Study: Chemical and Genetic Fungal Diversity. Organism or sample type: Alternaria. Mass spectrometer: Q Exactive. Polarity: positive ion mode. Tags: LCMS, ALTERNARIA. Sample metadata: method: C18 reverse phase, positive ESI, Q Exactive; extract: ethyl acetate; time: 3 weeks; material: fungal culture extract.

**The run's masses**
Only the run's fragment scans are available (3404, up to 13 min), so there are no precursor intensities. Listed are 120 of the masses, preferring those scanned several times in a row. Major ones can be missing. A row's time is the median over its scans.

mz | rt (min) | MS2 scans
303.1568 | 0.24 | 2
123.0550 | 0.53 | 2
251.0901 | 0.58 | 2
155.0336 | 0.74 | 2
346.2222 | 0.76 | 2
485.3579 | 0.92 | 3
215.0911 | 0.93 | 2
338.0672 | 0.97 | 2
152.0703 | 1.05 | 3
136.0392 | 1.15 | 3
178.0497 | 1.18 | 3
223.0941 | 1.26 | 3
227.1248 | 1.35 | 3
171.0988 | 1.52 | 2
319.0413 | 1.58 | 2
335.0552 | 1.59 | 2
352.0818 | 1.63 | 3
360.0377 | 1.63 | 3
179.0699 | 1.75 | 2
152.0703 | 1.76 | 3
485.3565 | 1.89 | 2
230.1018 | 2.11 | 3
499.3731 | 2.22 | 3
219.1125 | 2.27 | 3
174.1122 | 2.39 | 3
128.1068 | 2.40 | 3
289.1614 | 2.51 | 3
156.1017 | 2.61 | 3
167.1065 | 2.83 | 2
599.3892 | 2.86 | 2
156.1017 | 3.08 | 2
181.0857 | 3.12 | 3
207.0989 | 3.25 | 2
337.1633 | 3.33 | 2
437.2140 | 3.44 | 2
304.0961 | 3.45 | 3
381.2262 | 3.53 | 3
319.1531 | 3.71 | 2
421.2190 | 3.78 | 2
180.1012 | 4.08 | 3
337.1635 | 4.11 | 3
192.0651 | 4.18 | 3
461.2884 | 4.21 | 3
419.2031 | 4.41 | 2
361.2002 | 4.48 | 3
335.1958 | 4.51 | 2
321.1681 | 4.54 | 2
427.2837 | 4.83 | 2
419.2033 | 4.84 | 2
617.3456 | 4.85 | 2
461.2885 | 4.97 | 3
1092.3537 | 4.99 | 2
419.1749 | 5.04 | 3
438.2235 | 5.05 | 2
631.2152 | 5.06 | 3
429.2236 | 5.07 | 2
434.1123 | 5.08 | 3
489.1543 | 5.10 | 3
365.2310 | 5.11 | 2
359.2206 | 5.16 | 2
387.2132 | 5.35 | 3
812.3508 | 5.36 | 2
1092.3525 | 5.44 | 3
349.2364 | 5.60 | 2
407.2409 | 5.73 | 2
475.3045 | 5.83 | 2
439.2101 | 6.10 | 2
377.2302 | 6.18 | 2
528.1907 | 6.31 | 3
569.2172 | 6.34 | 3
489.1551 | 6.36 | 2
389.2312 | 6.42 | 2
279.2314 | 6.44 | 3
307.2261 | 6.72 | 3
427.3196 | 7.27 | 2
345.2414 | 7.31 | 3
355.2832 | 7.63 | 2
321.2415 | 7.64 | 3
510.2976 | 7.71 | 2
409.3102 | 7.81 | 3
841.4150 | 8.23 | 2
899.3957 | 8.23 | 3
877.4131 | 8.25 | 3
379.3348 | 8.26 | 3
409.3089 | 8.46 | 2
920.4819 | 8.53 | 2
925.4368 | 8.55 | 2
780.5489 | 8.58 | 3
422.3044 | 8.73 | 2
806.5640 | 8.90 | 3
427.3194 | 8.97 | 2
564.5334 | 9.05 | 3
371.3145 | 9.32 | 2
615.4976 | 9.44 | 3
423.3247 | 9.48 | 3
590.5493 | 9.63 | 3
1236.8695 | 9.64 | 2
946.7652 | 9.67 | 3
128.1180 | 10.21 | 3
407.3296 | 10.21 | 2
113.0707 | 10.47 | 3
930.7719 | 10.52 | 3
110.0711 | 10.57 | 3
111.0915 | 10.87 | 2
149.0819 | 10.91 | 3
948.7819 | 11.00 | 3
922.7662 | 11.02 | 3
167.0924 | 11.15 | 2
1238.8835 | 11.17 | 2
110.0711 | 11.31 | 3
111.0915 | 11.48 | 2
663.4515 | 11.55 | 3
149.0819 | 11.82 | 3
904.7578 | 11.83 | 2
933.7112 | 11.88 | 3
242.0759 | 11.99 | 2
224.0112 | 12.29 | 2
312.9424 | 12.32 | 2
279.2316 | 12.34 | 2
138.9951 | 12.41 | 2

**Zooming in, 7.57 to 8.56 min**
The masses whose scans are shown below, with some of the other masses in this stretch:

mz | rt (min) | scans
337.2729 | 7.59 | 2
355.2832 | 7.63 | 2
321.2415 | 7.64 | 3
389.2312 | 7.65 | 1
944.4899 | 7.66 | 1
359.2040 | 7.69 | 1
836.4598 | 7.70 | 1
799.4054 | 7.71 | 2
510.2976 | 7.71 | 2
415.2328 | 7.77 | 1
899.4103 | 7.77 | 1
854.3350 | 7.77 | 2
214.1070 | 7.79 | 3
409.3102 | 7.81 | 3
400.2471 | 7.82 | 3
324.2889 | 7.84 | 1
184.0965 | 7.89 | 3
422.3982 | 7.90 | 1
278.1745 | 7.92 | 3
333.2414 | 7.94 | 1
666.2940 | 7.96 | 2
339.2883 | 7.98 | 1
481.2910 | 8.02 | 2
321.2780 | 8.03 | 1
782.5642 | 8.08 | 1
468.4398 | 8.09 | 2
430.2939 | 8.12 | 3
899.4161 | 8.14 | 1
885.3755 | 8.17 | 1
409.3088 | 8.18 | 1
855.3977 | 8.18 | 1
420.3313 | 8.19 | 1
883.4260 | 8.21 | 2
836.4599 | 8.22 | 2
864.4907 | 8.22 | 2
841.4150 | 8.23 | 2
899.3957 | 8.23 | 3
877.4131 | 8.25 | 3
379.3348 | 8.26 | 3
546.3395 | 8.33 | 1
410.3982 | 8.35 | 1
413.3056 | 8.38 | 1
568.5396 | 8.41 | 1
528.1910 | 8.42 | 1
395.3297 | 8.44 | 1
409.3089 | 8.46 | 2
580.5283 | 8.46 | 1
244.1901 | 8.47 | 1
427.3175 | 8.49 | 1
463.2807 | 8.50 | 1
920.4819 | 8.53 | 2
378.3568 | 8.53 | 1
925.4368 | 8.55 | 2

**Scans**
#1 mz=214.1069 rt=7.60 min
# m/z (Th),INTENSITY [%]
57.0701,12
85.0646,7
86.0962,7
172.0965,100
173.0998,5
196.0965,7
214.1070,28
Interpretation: The ion is C10H16NO4+. Estimated probability 1.00.
Assigned peaks: 57.0701 = C4H9+; 85.0646 = C5H9O+; 86.0962 = C5H12N+; 172.0965 = C8H14NO3+; 196.0965 = C10H14NO3+; 214.1070 = precursor

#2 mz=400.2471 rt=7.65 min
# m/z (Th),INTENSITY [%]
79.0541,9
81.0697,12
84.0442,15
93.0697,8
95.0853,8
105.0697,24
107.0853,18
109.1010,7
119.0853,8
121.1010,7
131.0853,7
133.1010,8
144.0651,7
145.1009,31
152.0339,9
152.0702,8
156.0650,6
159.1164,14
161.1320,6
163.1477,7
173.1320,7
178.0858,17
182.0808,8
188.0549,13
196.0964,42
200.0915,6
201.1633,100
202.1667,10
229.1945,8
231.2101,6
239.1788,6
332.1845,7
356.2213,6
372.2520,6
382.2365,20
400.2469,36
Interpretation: Level 2: Altersetin | C24H33NO4 | [M+H]+ | O=C1C(=C(O)C2(C)C(C=CC=CC)C=CC3CC(C)CCC32)C(O)=NC1C(C)O Ambiguous: CC=CC=CC1C=CC2CC(C)CCC2C1(C)C(=O)c1c(O)[nH]c(C(C)O)c1O fits too. Belongs to Pyrrolines.
Assigned peaks: 79.0541 = C6H7+; 81.0697 = C6H9+; 84.0442 = C4H6NO+; 93.0697 = C7H9+; 95.0853 = C7H11+; 105.0697 = C8H9+; 107.0853 = C8H11+; 109.1010 = C8H13+; 119.0853 = C9H11+; 121.1010 = C9H13+; 131.0853 = C10H11+; 133.1010 = C10H13+; 145.1009 = C11H13+; 152.0339 = C7H6NO3+; 152.0702 = C8H10NO2+; 156.0650 = C7H10NO3+; 159.1164 = C12H15+; 161.1320 = C12H17+; 163.1477 = C12H19+; 173.1320 = C13H17+; 178.0858 = C10H12NO2+; 182.0808 = C9H12NO3+; 196.0964 = C10H14NO3+; 201.1633 = C15H21+; 332.1845 = C19H26NO4+; 382.2365 = C24H32NO3+; 400.2469 = precursor

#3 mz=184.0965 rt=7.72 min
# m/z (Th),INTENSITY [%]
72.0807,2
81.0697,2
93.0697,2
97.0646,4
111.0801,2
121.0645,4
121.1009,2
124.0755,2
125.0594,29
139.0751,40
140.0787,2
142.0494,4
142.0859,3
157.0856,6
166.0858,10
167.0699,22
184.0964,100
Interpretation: C9H14NO3+; most likely C9H13NO3 as [M+H]+. No structure assigned. Estimated probability 0.93.
Assigned peaks: 72.0807 = C4H10N+; 81.0697 = C6H9+; 93.0697 = C7H9+; 97.0646 = C6H9O+; 111.0801 = C7H11O+; 121.0645 = C8H9O+; 124.0755 = C7H10NO+; 125.0594 = C7H9O2+; 139.0751 = C8H11O2+; 142.0494 = C6H8NO3+; 142.0859 = C7H12NO2+; 157.0856 = C8H13O3+; 166.0858 = C9H12NO2+; 167.0699 = C9H11O3+; 184.0964 = precursor
Structure candidates for C9H13NO3 [M+H]+, most likely first: 0.15 3-Aipta, CC(=O)C1=C(O)C(C(C)C)NC1=O; 0.85 other

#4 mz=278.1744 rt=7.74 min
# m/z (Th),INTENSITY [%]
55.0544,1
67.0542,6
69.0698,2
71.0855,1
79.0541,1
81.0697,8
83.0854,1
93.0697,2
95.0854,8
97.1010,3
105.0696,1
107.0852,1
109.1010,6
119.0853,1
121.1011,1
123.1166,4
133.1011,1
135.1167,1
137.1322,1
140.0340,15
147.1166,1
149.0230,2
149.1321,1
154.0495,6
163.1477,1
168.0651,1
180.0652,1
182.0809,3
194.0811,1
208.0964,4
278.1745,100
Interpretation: The ion is C16H24NO3+. Estimated probability 1.00.
Assigned peaks: 55.0544 = C4H7+; 67.0542 = C5H7+; 69.0698 = C5H9+; 71.0855 = C5H11+; 79.0541 = C6H7+; 81.0697 = C6H9+; 83.0854 = C6H11+; 93.0697 = C7H9+; 95.0854 = C7H11+; 97.1010 = C7H13+; 105.0696 = C8H9+; 107.0852 = C8H11+; 109.1010 = C8H13+; 119.0853 = C9H11+; 121.1011 = C9H13+; 123.1166 = C9H15+; 133.1011 = C10H13+; 135.1167 = C10H15+; 137.1322 = C10H17+; 140.0340 = C6H6NO3+; 147.1166 = C11H15+; 149.0230 = C8H5O3+; 149.1321 = C11H17+; 154.0495 = C7H8NO3+; 163.1477 = C12H19+; 168.0651 = C8H10NO3+; 180.0652 = C9H10NO3+; 182.0809 = C9H12NO3+; 194.0811 = C10H12NO3+; 208.0964 = C11H14NO3+; 278.1745 = precursor

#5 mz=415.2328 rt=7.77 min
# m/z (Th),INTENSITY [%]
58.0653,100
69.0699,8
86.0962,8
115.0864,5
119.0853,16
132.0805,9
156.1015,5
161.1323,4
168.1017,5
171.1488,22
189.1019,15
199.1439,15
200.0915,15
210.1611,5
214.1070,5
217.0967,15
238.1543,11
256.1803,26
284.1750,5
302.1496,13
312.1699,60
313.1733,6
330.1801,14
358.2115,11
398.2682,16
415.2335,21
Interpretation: Formula C22H30N4O4, ion [M+H]+. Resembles Tentoxin (CC(C)CC1NC(=O)C(C)N(C)C(=O)CNC(=O)C(=Cc2ccccc2)N(C)C1=O) but not peak for peak; possibly an isomer.
Assigned peaks: 58.0653 = C3H8N+; 69.0699 = C5H9+; 86.0962 = C5H12N+; 115.0864 = C5H11N2O+; 132.0805 = C9H10N+; 171.1488 = C9H19N2O+; 189.1019 = C11H13N2O+; 199.1439 = C10H19N2O2+; 217.0967 = C12H13N2O2+; 238.1543 = C12H20N3O2+; 256.1803 = C16H22N3+; 284.1750 = C17H22N3O+; 302.1496 = C16H20N3O3+; 312.1699 = C18H22N3O2+; 330.1801 = C18H24N3O3+; 358.2115 = C20H28N3O3+; 415.2335 = precursor

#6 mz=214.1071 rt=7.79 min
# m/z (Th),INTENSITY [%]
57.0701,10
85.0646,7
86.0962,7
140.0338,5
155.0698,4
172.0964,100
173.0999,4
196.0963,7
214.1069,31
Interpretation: The ion is C10H16NO4+. Estimated probability 1.00.
Assigned peaks: 57.0701 = C4H9+; 85.0646 = C5H9O+; 86.0962 = C5H12N+; 140.0338 = C6H6NO3+; 155.0698 = C8H11O3+; 172.0964 = C8H14NO3+; 196.0963 = C10H14NO3+; 214.1069 = precursor

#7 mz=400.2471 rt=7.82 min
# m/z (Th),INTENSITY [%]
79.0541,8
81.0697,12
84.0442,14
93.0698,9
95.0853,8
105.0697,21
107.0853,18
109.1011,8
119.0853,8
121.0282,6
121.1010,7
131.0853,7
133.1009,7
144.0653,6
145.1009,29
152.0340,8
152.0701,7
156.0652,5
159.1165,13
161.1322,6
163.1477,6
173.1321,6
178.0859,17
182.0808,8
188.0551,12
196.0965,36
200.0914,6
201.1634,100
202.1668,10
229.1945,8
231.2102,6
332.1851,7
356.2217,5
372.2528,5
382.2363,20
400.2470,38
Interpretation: [M+H]+ of Altersetin (C24H33NO4); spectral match. CC=CC=CC1C=CC2CC(C)CCC2C1(C)C(O)=C1C(=O)C(C(C)O)N=C1O Could also be CC=CC=CC1C=CC2CC(C)CCC2C1(C)C(=O)c1c(O)[nH]c(C(C)O)c1O. Belongs to Pyrrolines.
Assigned peaks: 79.0541 = C6H7+; 81.0697 = C6H9+; 84.0442 = C4H6NO+; 93.0698 = C7H9+; 95.0853 = C7H11+; 105.0697 = C8H9+; 107.0853 = C8H11+; 109.1011 = C8H13+; 119.0853 = C9H11+; 121.0282 = C7H5O2+; 121.1010 = C9H13+; 131.0853 = C10H11+; 133.1009 = C10H13+; 145.1009 = C11H13+; 152.0340 = C7H6NO3+; 152.0701 = C8H10NO2+; 156.0652 = C7H10NO3+; 159.1165 = C12H15+; 161.1322 = C12H17+; 163.1477 = C12H19+; 173.1321 = C13H17+; 178.0859 = C10H12NO2+; 182.0808 = C9H12NO3+; 196.0965 = C10H14NO3+; 201.1634 = C15H21+; 332.1851 = C19H26NO4+; 382.2363 = C24H32NO3+; 400.2470 = precursor

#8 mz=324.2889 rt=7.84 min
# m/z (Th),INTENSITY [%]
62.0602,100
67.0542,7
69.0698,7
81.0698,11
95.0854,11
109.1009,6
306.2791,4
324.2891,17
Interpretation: [M+H]+ of NAE 18:2, C20H37NO2. Estimated probability 0.98.
Assigned peaks: 62.0602 = C2H8NO+; 67.0542 = C5H7+; 69.0698 = C5H9+; 81.0698 = C6H9+; 95.0854 = C7H11+; 109.1009 = C8H13+; 306.2791 = C20H36NO+; 324.2891 = precursor

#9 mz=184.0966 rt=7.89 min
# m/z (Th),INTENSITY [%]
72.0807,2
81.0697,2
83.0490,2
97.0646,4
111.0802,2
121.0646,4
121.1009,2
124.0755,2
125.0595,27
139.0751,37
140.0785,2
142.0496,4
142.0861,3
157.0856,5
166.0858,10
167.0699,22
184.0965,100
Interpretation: C9H14NO3+; most likely C9H13NO3 as [M+H]+. No structure assigned. Estimated probability 0.93.
Assigned peaks: 72.0807 = C4H10N+; 81.0697 = C6H9+; 83.0490 = C5H7O+; 97.0646 = C6H9O+; 111.0802 = C7H11O+; 121.0646 = C8H9O+; 124.0755 = C7H10NO+; 125.0595 = C7H9O2+; 139.0751 = C8H11O2+; 142.0496 = C6H8NO3+; 142.0861 = C7H12NO2+; 157.0856 = C8H13O3+; 166.0858 = C9H12NO2+; 167.0699 = C9H11O3+; 184.0965 = precursor
Structure candidates for C9H13NO3 [M+H]+, most likely first: 0.15 3-Aipta, CC(=O)C1=C(O)C(C(C)C)NC1=O; 0.85 other

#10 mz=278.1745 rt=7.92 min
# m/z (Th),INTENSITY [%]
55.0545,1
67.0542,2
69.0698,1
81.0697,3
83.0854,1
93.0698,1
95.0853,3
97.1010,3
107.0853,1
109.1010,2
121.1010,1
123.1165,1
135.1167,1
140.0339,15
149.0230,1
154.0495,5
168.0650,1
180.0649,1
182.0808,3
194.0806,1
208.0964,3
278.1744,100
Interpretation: The ion is C16H24NO3+. Estimated probability 1.00.
Assigned peaks: 55.0545 = C4H7+; 67.0542 = C5H7+; 69.0698 = C5H9+; 81.0697 = C6H9+; 83.0854 = C6H11+; 93.0698 = C7H9+; 95.0853 = C7H11+; 97.1010 = C7H13+; 107.0853 = C8H11+; 109.1010 = C8H13+; 121.1010 = C9H13+; 123.1165 = C9H15+; 135.1167 = C10H15+; 140.0339 = C6H6NO3+; 149.0230 = C8H5O3+; 154.0495 = C7H8NO3+; 168.0650 = C8H10NO3+; 180.0649 = C9H10NO3+; 182.0808 = C9H12NO3+; 194.0806 = C10H12NO3+; 208.0964 = C11H14NO3+; 278.1744 = precursor

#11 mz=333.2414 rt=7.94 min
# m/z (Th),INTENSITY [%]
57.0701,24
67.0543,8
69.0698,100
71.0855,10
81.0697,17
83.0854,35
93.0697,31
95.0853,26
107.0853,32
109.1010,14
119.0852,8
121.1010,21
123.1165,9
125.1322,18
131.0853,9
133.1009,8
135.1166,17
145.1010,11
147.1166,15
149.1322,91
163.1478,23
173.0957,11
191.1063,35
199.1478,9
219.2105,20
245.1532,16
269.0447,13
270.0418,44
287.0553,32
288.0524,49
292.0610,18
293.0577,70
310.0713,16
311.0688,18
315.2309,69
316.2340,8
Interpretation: C21H33O3+; most likely C21H32O3 as [M+H]+. No structure assigned. Estimated probability 0.90.
Assigned peaks: 57.0701 = C4H9+; 67.0543 = C5H7+; 69.0698 = C5H9+; 71.0855 = C5H11+; 81.0697 = C6H9+; 83.0854 = C6H11+; 93.0697 = C7H9+; 95.0853 = C7H11+; 107.0853 = C8H11+; 109.1010 = C8H13+; 119.0852 = C9H11+; 121.1010 = C9H13+; 123.1165 = C9H15+; 125.1322 = C9H17+; 131.0853 = C10H11+; 133.1009 = C10H13+; 135.1166 = C10H15+; 145.1010 = C11H13+; 147.1166 = C11H15+; 149.1322 = C11H17+; 163.1478 = C12H19+; 173.0957 = C12H13O+; 191.1063 = C12H15O2+; 199.1478 = C15H19+; 219.2105 = C16H27+; 245.1532 = C16H21O2+; 315.2309 = C21H31O2+
Structure candidates for C21H32O3 [M+H]+, most likely first: 0.27 Demethylincisterol A3, CC(C)C(C)C=CC(C)C1CCC2C3=CC(=O)OC3(O)CCC21C; 0.07 Camphosterol A, CC(C=CC(C)C1CCC2C3=CC(=O)OC3CCC21C)C(C)CO; 0.04 Fusariumin C, CCC(C)C(C)C=CC(C)C1CCC2=C(C(=O)O)C(=O)CCC21C; 0.03 Fusosteride A, CC(C)C(C)C=CC(C)C1CCC2=C(CC(=O)O)C(=O)CCC21C; 0.59 other

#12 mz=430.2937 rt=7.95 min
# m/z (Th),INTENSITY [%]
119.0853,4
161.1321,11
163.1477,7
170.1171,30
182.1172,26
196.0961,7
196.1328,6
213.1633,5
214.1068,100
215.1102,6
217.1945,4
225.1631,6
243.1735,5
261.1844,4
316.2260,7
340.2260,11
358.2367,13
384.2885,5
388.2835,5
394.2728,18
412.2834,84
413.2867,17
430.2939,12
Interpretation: Level 2: C26H39NO4 | [M+H]+ | CCC(C)c1c(O)c(C(=O)C2C3C(C)CC(C)CC3C=CC2C2(C)OC2C)c(O)n1C No standard was run, so an isomer is possible.
Assigned peaks: 119.0853 = C9H11+; 161.1321 = C12H17+; 163.1477 = C12H19+; 170.1171 = C9H16NO2+; 182.1172 = C10H16NO2+; 196.0961 = C10H14NO3+; 196.1328 = C11H18NO2+; 213.1633 = C16H21+; 214.1068 = C10H16NO4+; 217.1945 = C16H25+; 225.1631 = C17H21+; 243.1735 = C17H23O+; 261.1844 = C17H25O2+; 316.2260 = C20H30NO2+; 340.2260 = C22H30NO2+; 358.2367 = C22H32NO3+; 384.2885 = C25H38NO2+; 388.2835 = C24H38NO3+; 394.2728 = C26H36NO2+; 412.2834 = C26H38NO3+; 430.2939 = precursor

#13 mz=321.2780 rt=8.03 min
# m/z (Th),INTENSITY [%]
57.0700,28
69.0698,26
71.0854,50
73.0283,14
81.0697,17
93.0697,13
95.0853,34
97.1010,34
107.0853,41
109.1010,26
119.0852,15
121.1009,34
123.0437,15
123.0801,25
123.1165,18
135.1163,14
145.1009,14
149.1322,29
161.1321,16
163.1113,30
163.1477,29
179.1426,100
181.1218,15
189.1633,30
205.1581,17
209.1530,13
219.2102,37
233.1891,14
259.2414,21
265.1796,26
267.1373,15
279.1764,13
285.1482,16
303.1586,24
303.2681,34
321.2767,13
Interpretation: The ion is C21H37O2+. Estimated probability 0.99.
Assigned peaks: 57.0700 = C4H9+; 69.0698 = C5H9+; 71.0854 = C5H11+; 73.0283 = C3H5O2+; 81.0697 = C6H9+; 93.0697 = C7H9+; 95.0853 = C7H11+; 97.1010 = C7H13+; 107.0853 = C8H11+; 109.1010 = C8H13+; 119.0852 = C9H11+; 121.1009 = C9H13+; 123.0437 = C7H7O2+; 123.0801 = C8H11O+; 123.1165 = C9H15+; 135.1163 = C10H15+; 145.1009 = C11H13+; 149.1322 = C11H17+; 161.1321 = C12H17+; 163.1113 = C11H15O+; 163.1477 = C12H19+; 179.1426 = C12H19O+; 181.1218 = C11H17O2+; 189.1633 = C14H21+; 205.1581 = C14H21O+; 209.1530 = C13H21O2+; 219.2102 = C16H27+; 233.1891 = C16H25O+; 259.2414 = C19H31+; 303.2681 = C21H35O+; 321.2767 = precursor

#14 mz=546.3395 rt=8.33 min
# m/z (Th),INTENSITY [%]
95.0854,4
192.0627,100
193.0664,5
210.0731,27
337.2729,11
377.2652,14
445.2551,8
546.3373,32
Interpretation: C29H49NNaO7+; most likely C29H49NO7 as [M+Na]+. No structure assigned. Estimated probability 0.95.
Assigned peaks: 95.0854 = C7H11+; 192.0627 = C8H11NNaO3+; 210.0731 = C8H13NNaO4+; 337.2729 = C21H37O3+; 377.2652 = C21H38NaO4+; 445.2551 = C24H38NaO6+; 546.3373 = precursor

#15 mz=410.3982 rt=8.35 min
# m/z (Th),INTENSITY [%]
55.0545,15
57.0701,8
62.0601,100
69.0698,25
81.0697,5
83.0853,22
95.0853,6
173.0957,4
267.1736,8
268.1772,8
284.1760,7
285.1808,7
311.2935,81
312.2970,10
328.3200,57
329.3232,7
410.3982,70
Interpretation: Lipid: NAE 24:1 (C26H51NO2, [M+H]+). Double-bond position and branching are not determined.
Assigned peaks: 55.0545 = C4H7+; 57.0701 = C4H9+; 62.0601 = C2H8NO+; 69.0698 = C5H9+; 81.0697 = C6H9+; 83.0853 = C6H11+; 95.0853 = C7H11+; 311.2935 = C20H39O2+; 328.3200 = C20H42NO2+; 410.3982 = precursor

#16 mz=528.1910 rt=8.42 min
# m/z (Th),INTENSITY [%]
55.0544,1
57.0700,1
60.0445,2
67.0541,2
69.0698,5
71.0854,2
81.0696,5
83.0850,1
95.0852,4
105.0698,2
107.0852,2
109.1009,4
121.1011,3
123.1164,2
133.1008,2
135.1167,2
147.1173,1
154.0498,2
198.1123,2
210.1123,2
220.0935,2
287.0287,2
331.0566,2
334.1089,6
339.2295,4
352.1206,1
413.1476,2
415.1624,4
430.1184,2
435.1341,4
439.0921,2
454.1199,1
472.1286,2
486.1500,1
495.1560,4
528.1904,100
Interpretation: Adavivint, CC(C)CC(=O)Nc1cncc(-c2ccc3[nH]nc(-c4nc5c(-c6cccc(F)c6)cncc5[nH]4)c3c2)c1 or a close isomer (C29H24FN7O, [M+Na]+). Estimated probability 0.97.
Assigned peaks: 55.0544 = C4H7+; 57.0700 = C4H9+; 60.0445 = C2H6NO+; 67.0541 = C5H7+; 69.0698 = C5H9+; 71.0854 = C5H11+; 81.0696 = C6H9+; 83.0850 = C6H11+; 95.0852 = C7H11+; 107.0852 = C8H11+; 109.1009 = C8H13+; 121.1011 = C9H13+; 123.1164 = C9H15+; 133.1008 = C10H13+; 220.0935 = C8H10N7O+; 352.1206 = C21H16FN3Na+; 415.1624 = C24H20N6Na+; 430.1184 = C23H14FN7Na+; 454.1199 = C27H16FN4NaO+•; 472.1286 = C25H16FN7NaO+; 528.1904 = precursor

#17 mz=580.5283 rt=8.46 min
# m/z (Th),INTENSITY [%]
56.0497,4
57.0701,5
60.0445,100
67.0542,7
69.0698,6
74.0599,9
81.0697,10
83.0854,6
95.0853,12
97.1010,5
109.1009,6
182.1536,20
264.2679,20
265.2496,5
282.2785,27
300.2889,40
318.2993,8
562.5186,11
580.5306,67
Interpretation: Tentatively the lipid Cer 36:2;O3 (C36H69NO4, [M+H]+). Estimated probability 0.50.
Assigned peaks: 56.0497 = C3H6N+; 57.0701 = C4H9+; 60.0445 = C2H6NO+; 67.0542 = C5H7+; 69.0698 = C5H9+; 74.0599 = C3H8NO+; 81.0697 = C6H9+; 83.0854 = C6H11+; 95.0853 = C7H11+; 97.1010 = C7H13+; 109.1009 = C8H13+; 182.1536 = C11H20NO+; 264.2679 = C18H34N+; 282.2785 = C18H36NO+; 300.2889 = C18H38NO2+; 318.2993 = C18H40NO3+; 562.5186 = C36H68NO3+; 580.5306 = precursor

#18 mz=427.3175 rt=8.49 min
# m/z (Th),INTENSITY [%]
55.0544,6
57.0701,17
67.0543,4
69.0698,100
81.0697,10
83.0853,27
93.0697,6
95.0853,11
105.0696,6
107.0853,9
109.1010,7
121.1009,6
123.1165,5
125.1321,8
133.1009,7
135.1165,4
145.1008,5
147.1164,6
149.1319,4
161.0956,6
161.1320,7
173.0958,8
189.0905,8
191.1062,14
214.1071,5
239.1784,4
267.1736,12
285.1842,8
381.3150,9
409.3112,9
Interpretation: C28H43O3+; most likely C28H42O3 as [M+H]+. No structure assigned. Estimated probability 0.81. Likely class: Steroids and steroid derivatives.
Assigned peaks: 55.0544 = C4H7+; 57.0701 = C4H9+; 67.0543 = C5H7+; 69.0698 = C5H9+; 81.0697 = C6H9+; 83.0853 = C6H11+; 93.0697 = C7H9+; 95.0853 = C7H11+; 105.0696 = C8H9+; 107.0853 = C8H11+; 109.1010 = C8H13+; 121.1009 = C9H13+; 123.1165 = C9H15+; 125.1321 = C9H17+; 133.1009 = C10H13+; 135.1165 = C10H15+; 145.1008 = C11H13+; 147.1164 = C11H15+; 149.1319 = C11H17+; 161.0956 = C11H13O+; 161.1320 = C12H17+; 173.0958 = C12H13O+; 189.0905 = C12H13O2+; 191.1062 = C12H15O2+; 239.1784 = C18H23+; 267.1736 = C19H23O+; 285.1842 = C19H25O2+; 381.3150 = C27H41O+
Structure candidates for C28H42O3 [M+H]+, most likely first: 0.07 5,8-Epidioxyergosta-6,9(11),22-trien-3-ol, CC(C)C(C)C=CC(C)C1CCC2C34C=CC5(CC(O)CCC5(C)C3=CCC12C)OO4; 0.06 CC(C)C(C)C=CC(C)C1CCC2C3C(=O)C4OC45CC(O)CCC5(C)C3=CCC12C; 0.87 other

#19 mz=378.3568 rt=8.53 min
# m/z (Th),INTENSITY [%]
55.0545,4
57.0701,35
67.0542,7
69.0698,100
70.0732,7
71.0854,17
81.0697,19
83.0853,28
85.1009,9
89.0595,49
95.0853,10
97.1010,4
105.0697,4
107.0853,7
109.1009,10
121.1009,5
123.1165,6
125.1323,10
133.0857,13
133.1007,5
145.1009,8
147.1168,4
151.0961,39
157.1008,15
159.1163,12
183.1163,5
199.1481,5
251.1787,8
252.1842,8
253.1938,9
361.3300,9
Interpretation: C21H48NO4+; most likely C21H44O4 as [M+NH4]+. No structure assigned. Estimated probability 0.92. Likely class: Organooxygen compounds. This scan alone may not settle the call.
Assigned peaks: 55.0545 = C4H7+; 57.0701 = C4H9+; 67.0542 = C5H7+; 69.0698 = C5H9+; 71.0854 = C5H11+; 81.0697 = C6H9+; 83.0853 = C6H11+; 85.1009 = C6H13+; 95.0853 = C7H11+; 97.1010 = C7H13+; 105.0697 = C8H9+; 107.0853 = C8H11+; 109.1009 = C8H13+; 121.1009 = C9H13+; 123.1165 = C9H15+; 125.1323 = C9H17+; 133.1007 = C10H13+; 147.1168 = C11H15+; 151.0961 = C6H15O4+; 361.3300 = C21H45O4+

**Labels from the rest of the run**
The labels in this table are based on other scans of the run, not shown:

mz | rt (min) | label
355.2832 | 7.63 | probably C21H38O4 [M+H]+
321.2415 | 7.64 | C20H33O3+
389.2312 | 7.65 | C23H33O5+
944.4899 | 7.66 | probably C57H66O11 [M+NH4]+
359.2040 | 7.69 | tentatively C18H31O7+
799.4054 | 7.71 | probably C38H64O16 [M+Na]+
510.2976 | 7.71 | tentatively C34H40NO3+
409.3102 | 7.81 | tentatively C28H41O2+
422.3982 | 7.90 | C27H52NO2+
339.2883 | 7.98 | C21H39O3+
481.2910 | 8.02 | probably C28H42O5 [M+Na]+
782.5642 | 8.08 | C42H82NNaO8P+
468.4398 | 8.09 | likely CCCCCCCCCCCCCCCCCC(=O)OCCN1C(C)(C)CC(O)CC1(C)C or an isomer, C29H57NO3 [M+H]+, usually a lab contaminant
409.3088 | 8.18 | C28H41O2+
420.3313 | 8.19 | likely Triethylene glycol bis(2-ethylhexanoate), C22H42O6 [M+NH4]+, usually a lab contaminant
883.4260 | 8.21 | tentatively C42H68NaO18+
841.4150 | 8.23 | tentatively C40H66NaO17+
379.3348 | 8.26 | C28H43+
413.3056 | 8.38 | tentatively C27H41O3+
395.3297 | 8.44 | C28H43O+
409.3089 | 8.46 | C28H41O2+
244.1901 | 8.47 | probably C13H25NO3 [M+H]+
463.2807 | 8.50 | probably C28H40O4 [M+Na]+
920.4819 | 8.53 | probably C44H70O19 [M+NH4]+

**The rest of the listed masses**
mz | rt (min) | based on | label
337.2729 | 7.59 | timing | probably [M+H-H2O]+ of the molecule that gives 355.2832 (C21H38O4)
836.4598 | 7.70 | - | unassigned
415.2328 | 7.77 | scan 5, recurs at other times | tentatively Tentoxin or an isomer, C22H30N4O4 [M+H]+ (perhaps background, or a peak's tail)
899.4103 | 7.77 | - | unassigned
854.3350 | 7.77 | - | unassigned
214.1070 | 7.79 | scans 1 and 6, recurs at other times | C10H16NO4+ (perhaps background, or a peak's tail)
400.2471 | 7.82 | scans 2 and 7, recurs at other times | putatively Altersetin or an isomer, C24H33NO4 [M+H]+ (perhaps background, or a peak's tail)
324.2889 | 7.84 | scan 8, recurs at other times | NAE 18:2, C20H37NO2 [M+H]+ (perhaps background, or a peak's tail)
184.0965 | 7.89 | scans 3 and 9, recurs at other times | probably C9H13NO3 [M+H]+ (perhaps background, or a peak's tail)
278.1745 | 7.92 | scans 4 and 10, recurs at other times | C16H24NO3+ (perhaps background, or a peak's tail)
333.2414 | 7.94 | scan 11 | probably C21H32O3 [M+H]+
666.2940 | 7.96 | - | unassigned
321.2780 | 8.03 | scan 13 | C21H37O2+
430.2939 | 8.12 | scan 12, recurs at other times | putatively CCC(C)c1c(O)c(C(=O)C2C3C(C)CC(C)CC3C=CC2C2(C)OC2C)c(O)n1C, C26H39NO4 [M+H]+ (perhaps background, or a peak's tail)
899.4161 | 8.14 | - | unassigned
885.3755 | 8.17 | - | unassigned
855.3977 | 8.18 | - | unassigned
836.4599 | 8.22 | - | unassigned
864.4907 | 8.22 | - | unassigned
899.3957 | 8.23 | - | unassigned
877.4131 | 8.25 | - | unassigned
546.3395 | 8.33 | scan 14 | probably C29H49NO7 [M+Na]+
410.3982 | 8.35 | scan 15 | NAE 24:1, C26H51NO2 [M+H]+
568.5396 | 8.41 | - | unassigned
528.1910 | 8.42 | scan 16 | Adavivint or an isomer, C29H24FN7O [M+Na]+
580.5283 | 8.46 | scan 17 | tentatively Cer 36:2;O3, C36H69NO4 [M+H]+
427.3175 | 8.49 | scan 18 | probably C28H42O3 [M+H]+
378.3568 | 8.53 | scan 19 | probably C21H44O4 [M+NH4]+
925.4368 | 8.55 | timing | probably [M+Na]+ of the molecule that gives 920.4819 (C44H70O19)

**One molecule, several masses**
- At 7.63 min, 2 masses probably come from one molecule, C21H38O4: 355.2832 [M+H]+ and 337.2729 [M+H-H2O]+.
- At 8.53 min, 2 masses probably come from one molecule, C44H70O19: 920.4819 [M+NH4]+ and 925.4368 [M+Na]+.